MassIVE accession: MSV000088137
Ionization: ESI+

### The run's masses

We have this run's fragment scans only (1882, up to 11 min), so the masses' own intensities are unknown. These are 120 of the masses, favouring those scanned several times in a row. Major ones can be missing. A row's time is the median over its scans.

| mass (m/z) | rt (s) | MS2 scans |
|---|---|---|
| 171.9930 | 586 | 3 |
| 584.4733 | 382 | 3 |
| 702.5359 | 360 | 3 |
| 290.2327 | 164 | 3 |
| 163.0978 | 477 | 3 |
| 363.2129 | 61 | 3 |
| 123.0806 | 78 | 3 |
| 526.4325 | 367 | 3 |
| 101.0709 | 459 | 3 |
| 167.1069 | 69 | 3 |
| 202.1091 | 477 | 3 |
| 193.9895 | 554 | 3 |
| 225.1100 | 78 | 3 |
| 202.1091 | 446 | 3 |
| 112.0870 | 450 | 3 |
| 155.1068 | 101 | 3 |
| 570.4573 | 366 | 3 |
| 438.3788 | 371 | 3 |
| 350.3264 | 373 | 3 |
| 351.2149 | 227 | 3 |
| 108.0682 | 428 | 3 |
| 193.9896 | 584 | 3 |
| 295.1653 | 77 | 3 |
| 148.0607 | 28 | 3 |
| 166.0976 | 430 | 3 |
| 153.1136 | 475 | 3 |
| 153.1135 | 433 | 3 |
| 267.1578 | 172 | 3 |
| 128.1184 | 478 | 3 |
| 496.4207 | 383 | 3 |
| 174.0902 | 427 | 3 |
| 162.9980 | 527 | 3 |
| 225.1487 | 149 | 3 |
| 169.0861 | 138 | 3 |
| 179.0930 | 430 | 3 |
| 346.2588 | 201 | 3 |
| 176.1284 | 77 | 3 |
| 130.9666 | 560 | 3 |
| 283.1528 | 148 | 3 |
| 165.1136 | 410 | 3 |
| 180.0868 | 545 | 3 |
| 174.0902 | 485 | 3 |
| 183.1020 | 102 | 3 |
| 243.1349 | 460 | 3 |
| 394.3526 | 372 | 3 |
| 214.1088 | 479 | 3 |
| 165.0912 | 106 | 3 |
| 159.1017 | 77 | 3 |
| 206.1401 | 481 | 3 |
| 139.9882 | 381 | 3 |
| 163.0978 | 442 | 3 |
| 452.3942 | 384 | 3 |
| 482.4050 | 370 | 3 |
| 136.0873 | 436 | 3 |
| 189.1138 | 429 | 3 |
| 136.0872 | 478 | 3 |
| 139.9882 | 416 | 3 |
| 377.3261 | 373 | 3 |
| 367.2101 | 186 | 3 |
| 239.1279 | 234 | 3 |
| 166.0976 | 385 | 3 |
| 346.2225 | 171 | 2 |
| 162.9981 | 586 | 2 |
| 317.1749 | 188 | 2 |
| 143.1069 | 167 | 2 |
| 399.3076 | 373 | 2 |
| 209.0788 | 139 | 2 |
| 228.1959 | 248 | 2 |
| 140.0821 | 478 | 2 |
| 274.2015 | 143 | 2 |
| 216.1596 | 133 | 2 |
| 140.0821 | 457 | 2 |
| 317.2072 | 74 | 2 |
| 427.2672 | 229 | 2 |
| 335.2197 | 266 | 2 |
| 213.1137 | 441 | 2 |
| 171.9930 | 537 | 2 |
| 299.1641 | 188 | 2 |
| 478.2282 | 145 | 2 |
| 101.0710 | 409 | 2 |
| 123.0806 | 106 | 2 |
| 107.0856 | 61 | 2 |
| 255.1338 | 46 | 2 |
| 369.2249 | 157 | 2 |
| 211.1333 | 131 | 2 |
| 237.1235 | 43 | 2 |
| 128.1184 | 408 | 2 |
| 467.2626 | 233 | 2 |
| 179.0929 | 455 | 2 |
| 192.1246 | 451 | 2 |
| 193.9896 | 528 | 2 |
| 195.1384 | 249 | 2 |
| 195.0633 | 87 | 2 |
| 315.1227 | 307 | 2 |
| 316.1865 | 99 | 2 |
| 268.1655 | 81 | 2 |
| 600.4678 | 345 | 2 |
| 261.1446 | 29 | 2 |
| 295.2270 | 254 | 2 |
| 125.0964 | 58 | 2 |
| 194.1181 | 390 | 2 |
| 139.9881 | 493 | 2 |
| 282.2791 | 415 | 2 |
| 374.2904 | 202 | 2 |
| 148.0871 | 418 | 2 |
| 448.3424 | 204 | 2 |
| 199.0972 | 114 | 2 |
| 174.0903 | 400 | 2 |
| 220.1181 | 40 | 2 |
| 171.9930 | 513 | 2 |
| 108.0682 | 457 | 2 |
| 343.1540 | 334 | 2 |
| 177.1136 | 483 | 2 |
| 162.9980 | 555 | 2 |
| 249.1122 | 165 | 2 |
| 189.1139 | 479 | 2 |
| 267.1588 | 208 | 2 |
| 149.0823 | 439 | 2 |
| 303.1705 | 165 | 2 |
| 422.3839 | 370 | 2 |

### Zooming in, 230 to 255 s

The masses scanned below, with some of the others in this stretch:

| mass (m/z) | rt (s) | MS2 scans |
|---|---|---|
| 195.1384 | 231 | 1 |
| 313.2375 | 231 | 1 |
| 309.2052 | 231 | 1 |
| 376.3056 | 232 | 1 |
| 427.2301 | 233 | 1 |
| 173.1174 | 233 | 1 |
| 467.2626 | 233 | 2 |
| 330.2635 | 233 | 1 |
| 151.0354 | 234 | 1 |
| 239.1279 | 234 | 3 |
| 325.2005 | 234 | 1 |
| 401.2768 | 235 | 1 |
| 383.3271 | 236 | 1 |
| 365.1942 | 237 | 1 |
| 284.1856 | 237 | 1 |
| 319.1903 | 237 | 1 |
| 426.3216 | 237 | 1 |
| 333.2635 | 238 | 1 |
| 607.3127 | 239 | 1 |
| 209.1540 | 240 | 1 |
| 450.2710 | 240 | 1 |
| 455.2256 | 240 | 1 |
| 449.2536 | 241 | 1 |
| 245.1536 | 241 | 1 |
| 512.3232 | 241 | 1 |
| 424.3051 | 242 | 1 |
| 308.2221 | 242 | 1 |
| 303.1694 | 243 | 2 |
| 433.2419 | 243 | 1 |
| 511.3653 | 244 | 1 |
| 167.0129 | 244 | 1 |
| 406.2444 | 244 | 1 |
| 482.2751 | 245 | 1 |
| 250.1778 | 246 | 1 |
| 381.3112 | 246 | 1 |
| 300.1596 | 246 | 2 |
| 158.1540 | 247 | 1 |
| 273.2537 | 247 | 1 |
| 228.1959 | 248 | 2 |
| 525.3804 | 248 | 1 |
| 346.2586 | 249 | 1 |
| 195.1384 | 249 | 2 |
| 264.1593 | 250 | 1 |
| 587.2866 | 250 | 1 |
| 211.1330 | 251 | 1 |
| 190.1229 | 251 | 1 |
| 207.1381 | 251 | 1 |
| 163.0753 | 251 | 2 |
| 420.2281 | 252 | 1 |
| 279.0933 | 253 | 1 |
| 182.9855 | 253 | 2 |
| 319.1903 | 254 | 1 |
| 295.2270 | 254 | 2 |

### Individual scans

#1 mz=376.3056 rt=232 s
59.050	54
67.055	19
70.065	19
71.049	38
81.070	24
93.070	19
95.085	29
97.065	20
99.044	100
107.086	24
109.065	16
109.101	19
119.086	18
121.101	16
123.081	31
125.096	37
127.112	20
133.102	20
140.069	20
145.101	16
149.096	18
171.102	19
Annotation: Likely formula C20H38O5 ([M+NH4]+, ion C20H42NO5+).
Peak formulas, by exact mass: 59.050 = C3H7O+; 67.055 = C5H7+; 71.049 = C4H7O+; 81.070 = C6H9+; 93.070 = C7H9+; 95.085 = C7H11+; 97.065 = C6H9O+; 99.044 = C5H7O2+; 107.086 = C8H11+; 109.065 = C7H9O+; 109.101 = C8H13+; 119.086 = C9H11+; 121.101 = C9H13+; 123.081 = C8H11O+; 125.096 = C8H13O+; 127.112 = C8H15O+; 133.102 = C10H13+; 145.101 = C11H13+; 149.096 = C10H13O+; 171.102 = C9H15O3+

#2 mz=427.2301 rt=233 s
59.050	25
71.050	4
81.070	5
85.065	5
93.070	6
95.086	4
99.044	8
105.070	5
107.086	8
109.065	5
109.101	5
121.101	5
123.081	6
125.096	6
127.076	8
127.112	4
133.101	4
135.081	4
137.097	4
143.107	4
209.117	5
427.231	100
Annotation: Likely formula C20H36O8 ([M+Na]+, ion C20H36NaO8+).
Peak formulas, by exact mass: 59.050 = C3H7O+; 71.050 = C4H7O+; 81.070 = C6H9+; 85.065 = C5H9O+; 93.070 = C7H9+; 95.086 = C7H11+; 99.044 = C5H7O2+; 105.070 = C8H9+; 107.086 = C8H11+; 109.065 = C7H9O+; 109.101 = C8H13+; 121.101 = C9H13+; 123.081 = C8H11O+; 125.096 = C8H13O+; 127.076 = C7H11O2+; 127.112 = C8H15O+; 133.101 = C10H13+; 135.081 = C9H11O+; 137.097 = C9H13O+; 143.107 = C8H15O2+; 209.117 = C12H17O3+; 427.231 = C20H36NaO8+ precursor

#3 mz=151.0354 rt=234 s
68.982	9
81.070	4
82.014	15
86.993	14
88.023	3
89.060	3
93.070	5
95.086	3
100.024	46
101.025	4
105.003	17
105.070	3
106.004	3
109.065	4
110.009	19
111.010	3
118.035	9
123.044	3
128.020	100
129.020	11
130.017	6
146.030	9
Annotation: Probably not a sample metabolite as such: magnesium adduct ion, MgC5H7N2O2+.

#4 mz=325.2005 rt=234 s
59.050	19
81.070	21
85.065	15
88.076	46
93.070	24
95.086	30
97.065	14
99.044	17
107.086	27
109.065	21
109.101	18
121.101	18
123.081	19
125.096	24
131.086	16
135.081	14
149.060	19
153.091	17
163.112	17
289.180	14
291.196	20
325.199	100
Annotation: Mass differences fit 2 H2O to 289.180. Low-mass fragments fit 163.112 C11H15O+, 135.081 C9H11O+, 131.086 C10H11+, 125.096 C8H13O+, 123.081 C8H11O+, 121.101 C9H13+, 109.101 C8H13+, 109.065 C7H9O+, 107.086 C8H11+, 99.044 C5H7O2+, 97.065 C6H9O+, 95.086 C7H11+, 93.070 C7H9+, 88.076 C4H10NO+, 85.065 C5H9O+, 81.070 C6H9+, 59.050 C3H7O+.

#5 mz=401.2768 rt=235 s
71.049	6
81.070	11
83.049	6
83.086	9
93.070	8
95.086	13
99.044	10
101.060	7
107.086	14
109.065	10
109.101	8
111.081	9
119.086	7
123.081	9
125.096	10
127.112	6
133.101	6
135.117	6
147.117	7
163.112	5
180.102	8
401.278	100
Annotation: Tentative composition C22H38N2NaO3+. Another ion of the same compound would help confirm this.
Peak formulas, by exact mass: 71.049 = C4H7O+; 81.070 = C6H9+; 83.049 = C5H7O+; 83.086 = C6H11+; 93.070 = C7H9+; 95.086 = C7H11+; 99.044 = C5H7O2+; 101.060 = C5H9O2+; 107.086 = C8H11+; 109.065 = C7H9O+; 109.101 = C8H13+; 111.081 = C7H11O+; 119.086 = C9H11+; 123.081 = C8H11O+; 125.096 = C8H13O+; 127.112 = C8H15O+; 133.101 = C10H13+; 135.117 = C10H15+; 147.117 = C11H15+; 163.112 = C11H15O+; 180.102 = C10H14NO2+; 401.278 = C22H38N2NaO3+ precursor

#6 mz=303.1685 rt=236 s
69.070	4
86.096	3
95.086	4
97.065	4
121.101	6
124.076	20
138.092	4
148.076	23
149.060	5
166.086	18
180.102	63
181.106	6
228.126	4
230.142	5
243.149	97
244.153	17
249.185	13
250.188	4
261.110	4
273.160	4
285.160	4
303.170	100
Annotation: Likely formula C17H22N2O3 ([M+H]+, ion C17H23N2O3+).
Peak formulas, by exact mass: 97.065 = C6H9O+; 121.101 = C9H13+; 124.076 = C7H10NO+; 148.076 = C9H10NO+; 149.060 = C9H9O2+; 166.086 = C9H12NO2+; 180.102 = C10H14NO2+; 243.149 = C15H19N2O+ (C2H4O2 lost); 273.160 = C16H21N2O2+ (CH2O lost); 285.160 = C17H21N2O2+ (H2O lost); 303.170 = C17H23N2O3+ precursor
Ranked candidates for C17H22N2O3 [M+H]+: CCC1=C(C)C(=O)NC1=Cc1[nH]c(C)c(CCC(=O)O)c1C 17%; CCC1=C(C)C(=O)NC1=Cc1[nH]c(C)c(CC(=O)OC)c1C 4%; C=CC1=C(C)C(Cc2[nH]cc(CCC(=O)OC)c2C)NC1=O 4%; other 75%

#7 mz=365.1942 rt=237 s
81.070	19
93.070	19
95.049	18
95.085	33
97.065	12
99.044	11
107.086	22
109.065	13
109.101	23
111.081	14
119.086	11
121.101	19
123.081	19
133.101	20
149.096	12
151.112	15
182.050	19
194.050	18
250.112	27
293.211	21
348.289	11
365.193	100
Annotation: Tentative composition C18H30NaO6+.
Peak formulas, by exact mass: 81.070 = C6H9+; 93.070 = C7H9+; 95.049 = C6H7O+; 95.085 = C7H11+; 97.065 = C6H9O+; 99.044 = C5H7O2+; 107.086 = C8H11+; 109.065 = C7H9O+; 109.101 = C8H13+; 111.081 = C7H11O+; 119.086 = C9H11+; 121.101 = C9H13+; 123.081 = C8H11O+; 133.101 = C10H13+; 149.096 = C10H13O+; 151.112 = C10H15O+; 365.193 = C18H30NaO6+ precursor

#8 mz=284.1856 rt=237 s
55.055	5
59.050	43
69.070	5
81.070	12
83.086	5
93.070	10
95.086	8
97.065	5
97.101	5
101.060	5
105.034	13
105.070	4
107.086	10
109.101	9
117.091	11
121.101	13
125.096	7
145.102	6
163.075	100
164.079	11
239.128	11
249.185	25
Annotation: Likely formula C15H22O4 ([M+NH4]+, ion C15H26NO4+). Some main peaks are unassigned, so the spectrum may be mixed.

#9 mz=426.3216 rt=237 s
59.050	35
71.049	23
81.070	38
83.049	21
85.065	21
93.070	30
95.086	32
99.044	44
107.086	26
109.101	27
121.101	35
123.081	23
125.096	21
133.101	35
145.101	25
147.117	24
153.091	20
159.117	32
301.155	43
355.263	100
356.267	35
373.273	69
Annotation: [M+NH4]+ of C24H40O5; probably cholic acid, CC(CCC(=O)O)C1CCC2C3C(O)CC4CC(O)CCC4(C)C3CC(O)C12C or a near isomer.
Peak formulas, by exact mass: 59.050 = C3H7O+; 71.049 = C4H7O+; 81.070 = C6H9+; 83.049 = C5H7O+; 85.065 = C5H9O+; 93.070 = C7H9+; 95.086 = C7H11+; 99.044 = C5H7O2+; 107.086 = C8H11+; 109.101 = C8H13+; 121.101 = C9H13+; 123.081 = C8H11O+; 125.096 = C8H13O+; 133.101 = C10H13+; 145.101 = C11H13+; 147.117 = C11H15+; 153.091 = C9H13O2+; 159.117 = C12H15+; 355.263 = C24H35O2+; 373.273 = C24H37O3+ (2 H2O + NH3 lost)
Ranked candidates for C24H40O5 [M+NH4]+: cholic acid, CC(CCC(=O)O)C1CCC2C3C(O)CC4CC(O)CCC4(C)C3CC(O)C12C 17%; CC(CCC(=O)O)C1CCC2C3C(O)CC4CC(O)CCC4(C)C3C(O)CC12C 6%; avicholic acid, CC(CCC(=O)O)C1C(O)CC2C3C(O)CC4CC(O)CCC4(C)C3CCC21C 6%; CC(CCC(=O)O)C1CCC2C3CCC4CC(O)CCC4(C)C3(O)C(O)CC12C 5%; 3beta,5alpha,6beta-Trihydroxycholan-24-oic Acid, CC(CCC(=O)O)C1CCC2C3CC(O)C4(O)CC(O)CCC4(C)C3CCC12C 5%; other 61%

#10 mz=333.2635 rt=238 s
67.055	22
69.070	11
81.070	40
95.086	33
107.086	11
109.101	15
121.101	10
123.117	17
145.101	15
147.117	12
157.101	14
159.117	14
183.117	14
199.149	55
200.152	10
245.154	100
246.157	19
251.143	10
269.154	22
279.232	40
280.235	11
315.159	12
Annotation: Likely formula C18H36O5 ([M+H]+, ion C18H37O5+). Class: Fatty Acyls. A better scan would help confirm this.
Peak formulas, by exact mass: 67.055 = C5H7+; 69.070 = C5H9+; 81.070 = C6H9+; 95.086 = C7H11+; 107.086 = C8H11+; 109.101 = C8H13+; 121.101 = C9H13+; 123.117 = C9H15+; 145.101 = C11H13+; 147.117 = C11H15+; 157.101 = C12H13+; 159.117 = C12H15+; 279.232 = C18H31O2+ (3 H2O lost)

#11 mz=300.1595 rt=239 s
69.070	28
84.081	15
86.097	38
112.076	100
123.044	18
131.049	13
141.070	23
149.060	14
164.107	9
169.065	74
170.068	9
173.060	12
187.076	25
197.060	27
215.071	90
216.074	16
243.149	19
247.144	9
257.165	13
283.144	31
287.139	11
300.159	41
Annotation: [M+H]+ of C18H21NO3; best candidate, uncertain: O=C(C=CC=CC=Cc1ccc(O)c(O)c1)N1CCCCC1.
Peak formulas, by exact mass: 69.070 = C5H9+; 84.081 = C5H10N+; 86.097 = C5H12N+; 112.076 = C6H10NO+; 123.044 = C7H7O2+; 131.049 = C9H7O+; 141.070 = C11H9+; 149.060 = C9H9O2+; 164.107 = C10H14NO+; 169.065 = C12H9O+; 173.060 = C11H9O2+; 187.076 = C12H11O2+; 197.060 = C13H9O2+; 215.071 = C13H11O3+ (C5H11N lost); 300.159 = C18H22NO3+ precursor
Ranked candidates for C18H21NO3 [M+H]+: O=C(C=CC=CC=Cc1ccc(O)c(O)c1)N1CCCCC1 55%; other 45%

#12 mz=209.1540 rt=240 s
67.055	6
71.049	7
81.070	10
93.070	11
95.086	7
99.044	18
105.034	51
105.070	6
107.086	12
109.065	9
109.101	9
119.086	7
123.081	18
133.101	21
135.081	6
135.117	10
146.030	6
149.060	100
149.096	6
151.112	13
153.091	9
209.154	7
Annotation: Likely formula C13H20O2 ([M+H]+, ion C13H21O2+).
Peak formulas, by exact mass: 67.055 = C5H7+; 71.049 = C4H7O+; 81.070 = C6H9+; 93.070 = C7H9+; 95.086 = C7H11+; 99.044 = C5H7O2+; 105.034 = C7H5O+; 105.070 = C8H9+; 107.086 = C8H11+; 109.065 = C7H9O+; 109.101 = C8H13+; 119.086 = C9H11+ (C4H10O2 lost); 123.081 = C8H11O+ (C5H10O lost); 133.101 = C10H13+ (C3H8O2 lost); 135.081 = C9H11O+ (C4H10O lost); 135.117 = C10H15+ (C3H6O2 lost); 149.096 = C10H13O+ (C3H8O lost); 151.112 = C10H15O+ (C3H6O lost); 153.091 = C9H13O2+ (C4H8 lost); 209.154 = C13H21O2+ precursor
Ranked candidates for C13H20O2 [M+H]+: CC(=O)C=CC12OC1(C)CCCC2(C)C 6%; CC1=CC(=O)CC(C)(C)C1C=CC(C)O 6%; other 88%

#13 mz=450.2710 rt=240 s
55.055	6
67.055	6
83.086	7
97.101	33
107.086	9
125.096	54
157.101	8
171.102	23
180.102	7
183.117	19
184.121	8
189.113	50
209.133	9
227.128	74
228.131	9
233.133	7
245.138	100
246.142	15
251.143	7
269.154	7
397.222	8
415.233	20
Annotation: Tentative composition C21H40NO9+.
Peak formulas, by exact mass: 55.055 = C4H7+; 67.055 = C5H7+; 83.086 = C6H11+; 97.101 = C7H13+; 107.086 = C8H11+; 125.096 = C8H13O+; 157.101 = C12H13+; 171.102 = C9H15O3+; 180.102 = C10H14NO2+; 183.117 = C14H15+; 189.113 = C9H17O4+; 209.133 = C16H17+; 227.128 = C12H19O4+; 233.133 = C18H17+; 245.138 = C12H21O5+; 397.222 = C21H33O7+ (2 H2O + NH3 lost); 415.233 = C21H35O8+ (H2O + NH3 lost)

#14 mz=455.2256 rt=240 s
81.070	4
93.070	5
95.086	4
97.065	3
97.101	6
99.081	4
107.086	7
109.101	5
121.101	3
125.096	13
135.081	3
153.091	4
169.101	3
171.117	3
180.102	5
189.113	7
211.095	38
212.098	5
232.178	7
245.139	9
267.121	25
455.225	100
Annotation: Tentative composition C21H36NaO9+.
Peak formulas, by exact mass: 81.070 = C6H9+; 93.070 = C7H9+; 95.086 = C7H11+; 97.065 = C6H9O+; 97.101 = C7H13+; 99.081 = C6H11O+; 107.086 = C8H11+; 109.101 = C8H13+; 121.101 = C9H13+; 125.096 = C8H13O+; 135.081 = C9H11O+; 153.091 = C9H13O2+; 169.101 = C13H13+; 171.117 = C13H15+; 189.113 = C9H17O4+; 211.095 = C9H16NaO4+; 245.139 = C12H21O5+; 267.121 = C12H20NaO5+; 455.225 = C21H36NaO9+ precursor

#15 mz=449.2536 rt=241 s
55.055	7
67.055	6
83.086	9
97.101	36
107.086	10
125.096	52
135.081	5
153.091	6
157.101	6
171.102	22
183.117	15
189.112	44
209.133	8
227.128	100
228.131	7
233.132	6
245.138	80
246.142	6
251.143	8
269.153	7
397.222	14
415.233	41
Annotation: Tentative composition C25H37O7+.
Peak formulas, by exact mass: 55.055 = C4H7+; 67.055 = C5H7+; 83.086 = C6H11+; 97.101 = C7H13+; 107.086 = C8H11+; 125.096 = C8H13O+; 135.081 = C9H11O+; 153.091 = C9H13O2+; 157.101 = C12H13+; 171.102 = C9H15O3+; 183.117 = C14H15+; 189.112 = C9H17O4+; 209.133 = C16H17+; 227.128 = C12H19O4+; 233.132 = C18H17+; 245.138 = C12H21O5+; 269.153 = C18H21O2+; 397.222 = C21H33O7+ (C4H4 lost)

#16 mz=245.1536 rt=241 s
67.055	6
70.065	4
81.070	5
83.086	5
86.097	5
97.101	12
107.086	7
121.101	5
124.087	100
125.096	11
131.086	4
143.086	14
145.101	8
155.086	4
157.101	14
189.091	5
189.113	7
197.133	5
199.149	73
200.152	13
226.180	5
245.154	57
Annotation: Likely formula C16H20O2 ([M+H]+, ion C16H21O2+).
Peak formulas, by exact mass: 67.055 = C5H7+; 81.070 = C6H9+; 83.086 = C6H11+; 97.101 = C7H13+; 107.086 = C8H11+; 121.101 = C9H13+; 125.096 = C8H13O+; 131.086 = C10H11+; 143.086 = C11H11+; 145.101 = C11H13+; 155.086 = C12H11+ (C4H10O2 lost); 157.101 = C12H13+ (C4H8O2 lost); 189.091 = C12H13O2+ (C4H8 lost); 197.133 = C15H17+ (CH4O2 lost); 199.149 = C15H19+ (CH2O2 lost); 245.154 = C16H21O2+ precursor
Ranked candidates for C16H20O2 [M+H]+: Fenestrel, CCC1C(c2ccccc2)=CCC(C(=O)O)C1C 32%; other 68%

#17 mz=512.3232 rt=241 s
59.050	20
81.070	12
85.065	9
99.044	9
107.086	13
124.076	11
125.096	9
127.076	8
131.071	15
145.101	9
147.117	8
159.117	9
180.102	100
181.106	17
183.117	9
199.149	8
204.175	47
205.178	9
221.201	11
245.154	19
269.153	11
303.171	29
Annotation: Low-mass fragments fit 159.117 C12H15+, 147.117 C11H15+, 145.101 C11H13+, 131.071 C6H11O3+, 127.076 C7H11O2+, 125.096 C8H13O+, 124.076 C7H10NO+, 107.086 C8H11+, 99.044 C5H7O2+, 85.065 C5H9O+, 81.070 C6H9+, 59.050 C3H7O+.

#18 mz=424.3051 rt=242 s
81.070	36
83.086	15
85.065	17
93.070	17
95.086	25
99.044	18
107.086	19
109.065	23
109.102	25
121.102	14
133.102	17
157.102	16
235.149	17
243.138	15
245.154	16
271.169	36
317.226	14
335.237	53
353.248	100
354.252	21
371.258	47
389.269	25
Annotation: [M+NH4]+ of C24H38O5; best candidate, uncertain: 7-Ketodeoxycholic acid, CC(CCC(=O)O)C1CCC2C3C(=O)CC4CC(O)CCC4(C)C3CC(O)C12C. Class: Steroids and steroid derivatives.
Peak formulas, by exact mass: 81.070 = C6H9+; 83.086 = C6H11+; 85.065 = C5H9O+; 93.070 = C7H9+; 95.086 = C7H11+; 99.044 = C5H7O2+; 107.086 = C8H11+; 109.065 = C7H9O+; 109.102 = C8H13+; 121.102 = C9H13+; 133.102 = C10H13+; 157.102 = C12H13+; 335.237 = C24H31O+; 353.248 = C24H33O2+; 371.258 = C24H35O3+ (2 H2O + NH3 lost); 389.269 = C24H37O4+ (H2O + NH3 lost)
Ranked candidates for C24H38O5 [M+NH4]+: 7-Ketodeoxycholic acid, CC(CCC(=O)O)C1CCC2C3C(=O)CC4CC(O)CCC4(C)C3CC(O)C12C 56%; CC(CCC(=O)O)C1CCC2C3C(=O)CC4CC(O)CCC4(C)C3C(O)CC12C 4%; other 40%

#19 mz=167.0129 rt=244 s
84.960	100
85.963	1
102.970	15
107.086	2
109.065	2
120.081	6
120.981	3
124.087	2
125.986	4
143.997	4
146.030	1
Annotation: Likely inorganic or metal-containing ion.

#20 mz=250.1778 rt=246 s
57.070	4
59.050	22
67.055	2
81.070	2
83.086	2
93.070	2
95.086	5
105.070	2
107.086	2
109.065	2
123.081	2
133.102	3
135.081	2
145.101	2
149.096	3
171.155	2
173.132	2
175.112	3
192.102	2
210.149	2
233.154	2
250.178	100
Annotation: Tentatively 13-aminotridec-8-enoic acid, NCCCCC=CCCCCCCC(=O)O or a related isomer (C13H25NO2, [M+Na]+). Class: Fatty Acyls. Another ion of the same compound would help confirm this.
Peak formulas, by exact mass: 57.070 = C4H9+; 59.050 = C3H7O+; 67.055 = C5H7+; 81.070 = C6H9+; 83.086 = C6H11+; 93.070 = C7H9+; 95.086 = C7H11+; 105.070 = C8H9+; 107.086 = C8H11+; 109.065 = C7H9O+; 123.081 = C8H11O+; 133.102 = C10H13+; 135.081 = C9H11O+; 145.101 = C11H13+; 149.096 = C10H13O+; 173.132 = C13H17+; 250.178 = C13H25NNaO2+ precursor

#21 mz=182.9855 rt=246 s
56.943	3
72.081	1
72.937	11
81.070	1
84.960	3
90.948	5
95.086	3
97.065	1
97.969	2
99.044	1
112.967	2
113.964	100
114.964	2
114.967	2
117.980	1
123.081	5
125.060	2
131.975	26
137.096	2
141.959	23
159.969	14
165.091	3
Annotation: Likely inorganic or metal-containing ion.

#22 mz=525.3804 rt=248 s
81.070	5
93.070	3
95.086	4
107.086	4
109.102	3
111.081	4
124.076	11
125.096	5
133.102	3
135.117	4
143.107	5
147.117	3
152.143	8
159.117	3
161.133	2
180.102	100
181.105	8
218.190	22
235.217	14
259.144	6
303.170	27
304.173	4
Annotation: Low-mass fragments fit 152.143 C10H18N+, 125.096 C8H13O+, 124.076 C7H10NO+, 81.070 C6H9+. Tentative formulas, best first: C31H49N4O3+, score 0.20.

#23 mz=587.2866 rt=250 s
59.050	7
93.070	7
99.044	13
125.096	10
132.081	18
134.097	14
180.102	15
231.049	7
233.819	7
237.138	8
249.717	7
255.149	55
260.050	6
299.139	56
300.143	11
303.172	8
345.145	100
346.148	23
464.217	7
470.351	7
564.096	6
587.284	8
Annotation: Likely formula C33H38N4O6 ([M+H]+, ion C33H39N4O6+). Class: Tetrapyrroles and derivatives.
Peak formulas, by exact mass: 59.050 = C3H7O+; 93.070 = C7H9+; 99.044 = C5H7O2+; 125.096 = C8H13O+; 132.081 = C9H10N+; 134.097 = C9H12N+; 180.102 = C10H14NO2+; 255.149 = C16H19N2O+; 299.139 = C17H19N2O3+; 303.172 = C17H23N2O3+; 345.145 = C18H21N2O5+; 464.217 = C26H30N3O5+; 587.284 = C33H39N4O6+ precursor

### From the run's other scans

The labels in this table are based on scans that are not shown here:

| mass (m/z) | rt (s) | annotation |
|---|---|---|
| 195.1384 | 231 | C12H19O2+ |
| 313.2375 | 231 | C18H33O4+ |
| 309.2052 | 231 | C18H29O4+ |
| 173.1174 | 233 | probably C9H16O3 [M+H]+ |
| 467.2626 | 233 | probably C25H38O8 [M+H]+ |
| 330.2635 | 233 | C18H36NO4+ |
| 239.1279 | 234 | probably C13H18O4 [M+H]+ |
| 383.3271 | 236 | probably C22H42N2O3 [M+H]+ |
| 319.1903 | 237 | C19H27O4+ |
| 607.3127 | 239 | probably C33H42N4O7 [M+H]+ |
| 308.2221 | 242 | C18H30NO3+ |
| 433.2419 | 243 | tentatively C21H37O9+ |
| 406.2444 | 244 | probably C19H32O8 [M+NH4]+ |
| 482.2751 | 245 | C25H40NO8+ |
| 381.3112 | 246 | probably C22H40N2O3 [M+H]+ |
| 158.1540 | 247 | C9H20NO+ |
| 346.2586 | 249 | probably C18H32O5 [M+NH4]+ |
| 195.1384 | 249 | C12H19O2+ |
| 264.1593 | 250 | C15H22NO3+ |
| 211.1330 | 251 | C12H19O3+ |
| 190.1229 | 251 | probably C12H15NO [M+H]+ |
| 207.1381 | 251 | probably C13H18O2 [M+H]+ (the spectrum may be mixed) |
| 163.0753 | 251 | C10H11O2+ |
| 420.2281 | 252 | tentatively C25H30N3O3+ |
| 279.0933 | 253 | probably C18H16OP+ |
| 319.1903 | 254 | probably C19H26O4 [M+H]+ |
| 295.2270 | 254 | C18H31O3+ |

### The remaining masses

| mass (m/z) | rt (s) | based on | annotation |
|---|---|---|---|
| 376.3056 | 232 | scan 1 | probably C20H38O5 [M+NH4]+ |
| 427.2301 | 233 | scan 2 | probably C20H36O8 [M+Na]+ |
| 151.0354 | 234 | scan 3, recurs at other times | probably a magnesium adduct ion (perhaps background, or a peak's tail) |
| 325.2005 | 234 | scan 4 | unlabelled |
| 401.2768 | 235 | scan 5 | tentatively C22H38N2NaO3+ |
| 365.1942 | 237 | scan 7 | tentatively C18H30NaO6+ |
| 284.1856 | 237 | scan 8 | probably C15H22O4 [M+NH4]+ (the spectrum may be mixed) |
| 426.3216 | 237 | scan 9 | likely cholic acid or an isomer, C24H40O5 [M+NH4]+ |
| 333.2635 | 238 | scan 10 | probably C18H36O5 [M+H]+ |
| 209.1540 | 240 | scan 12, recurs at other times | probably C13H20O2 [M+H]+ (perhaps background, or a peak's tail) |
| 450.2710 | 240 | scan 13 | tentatively C21H40NO9+ |
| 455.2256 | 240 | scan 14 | tentatively C21H36NaO9+ |
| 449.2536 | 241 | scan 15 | tentatively C25H37O7+ |
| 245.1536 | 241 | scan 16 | probably C16H20O2 [M+H]+ |
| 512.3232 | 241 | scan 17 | unlabelled |
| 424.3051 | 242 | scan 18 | tentatively 7-Ketodeoxycholic acid, C24H38O5 [M+NH4]+ |
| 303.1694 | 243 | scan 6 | probably C17H22N2O3 [M+H]+ |
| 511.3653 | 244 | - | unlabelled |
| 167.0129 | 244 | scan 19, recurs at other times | probably an inorganic or metal-containing ion (perhaps background, or a peak's tail) |
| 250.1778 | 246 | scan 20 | tentatively 13-aminotridec-8-enoic acid or an isomer, C13H25NO2 [M+Na]+ |
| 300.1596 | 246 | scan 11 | tentatively O=C(C=CC=CC=Cc1ccc(O)c(O)c1)N1CCCCC1, C18H21NO3 [M+H]+ |
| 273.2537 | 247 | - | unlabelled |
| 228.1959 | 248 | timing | probably [M+H]+ of the molecule that gives 250.1778 (tentatively 13-aminotridec-8-enoic acid or an isomer) |
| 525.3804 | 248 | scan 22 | unlabelled |
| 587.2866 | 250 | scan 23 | probably C33H38N4O6 [M+H]+ |
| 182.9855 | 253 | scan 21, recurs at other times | probably an inorganic or metal-containing ion (perhaps background, or a peak's tail) |

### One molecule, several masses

- At 246 s, 2 masses probably come from one molecule, tentatively 13-aminotridec-8-enoic acid or an isomer (C13H25NO2): 250.1778 [M+Na]+ and 228.1959 [M+H]+.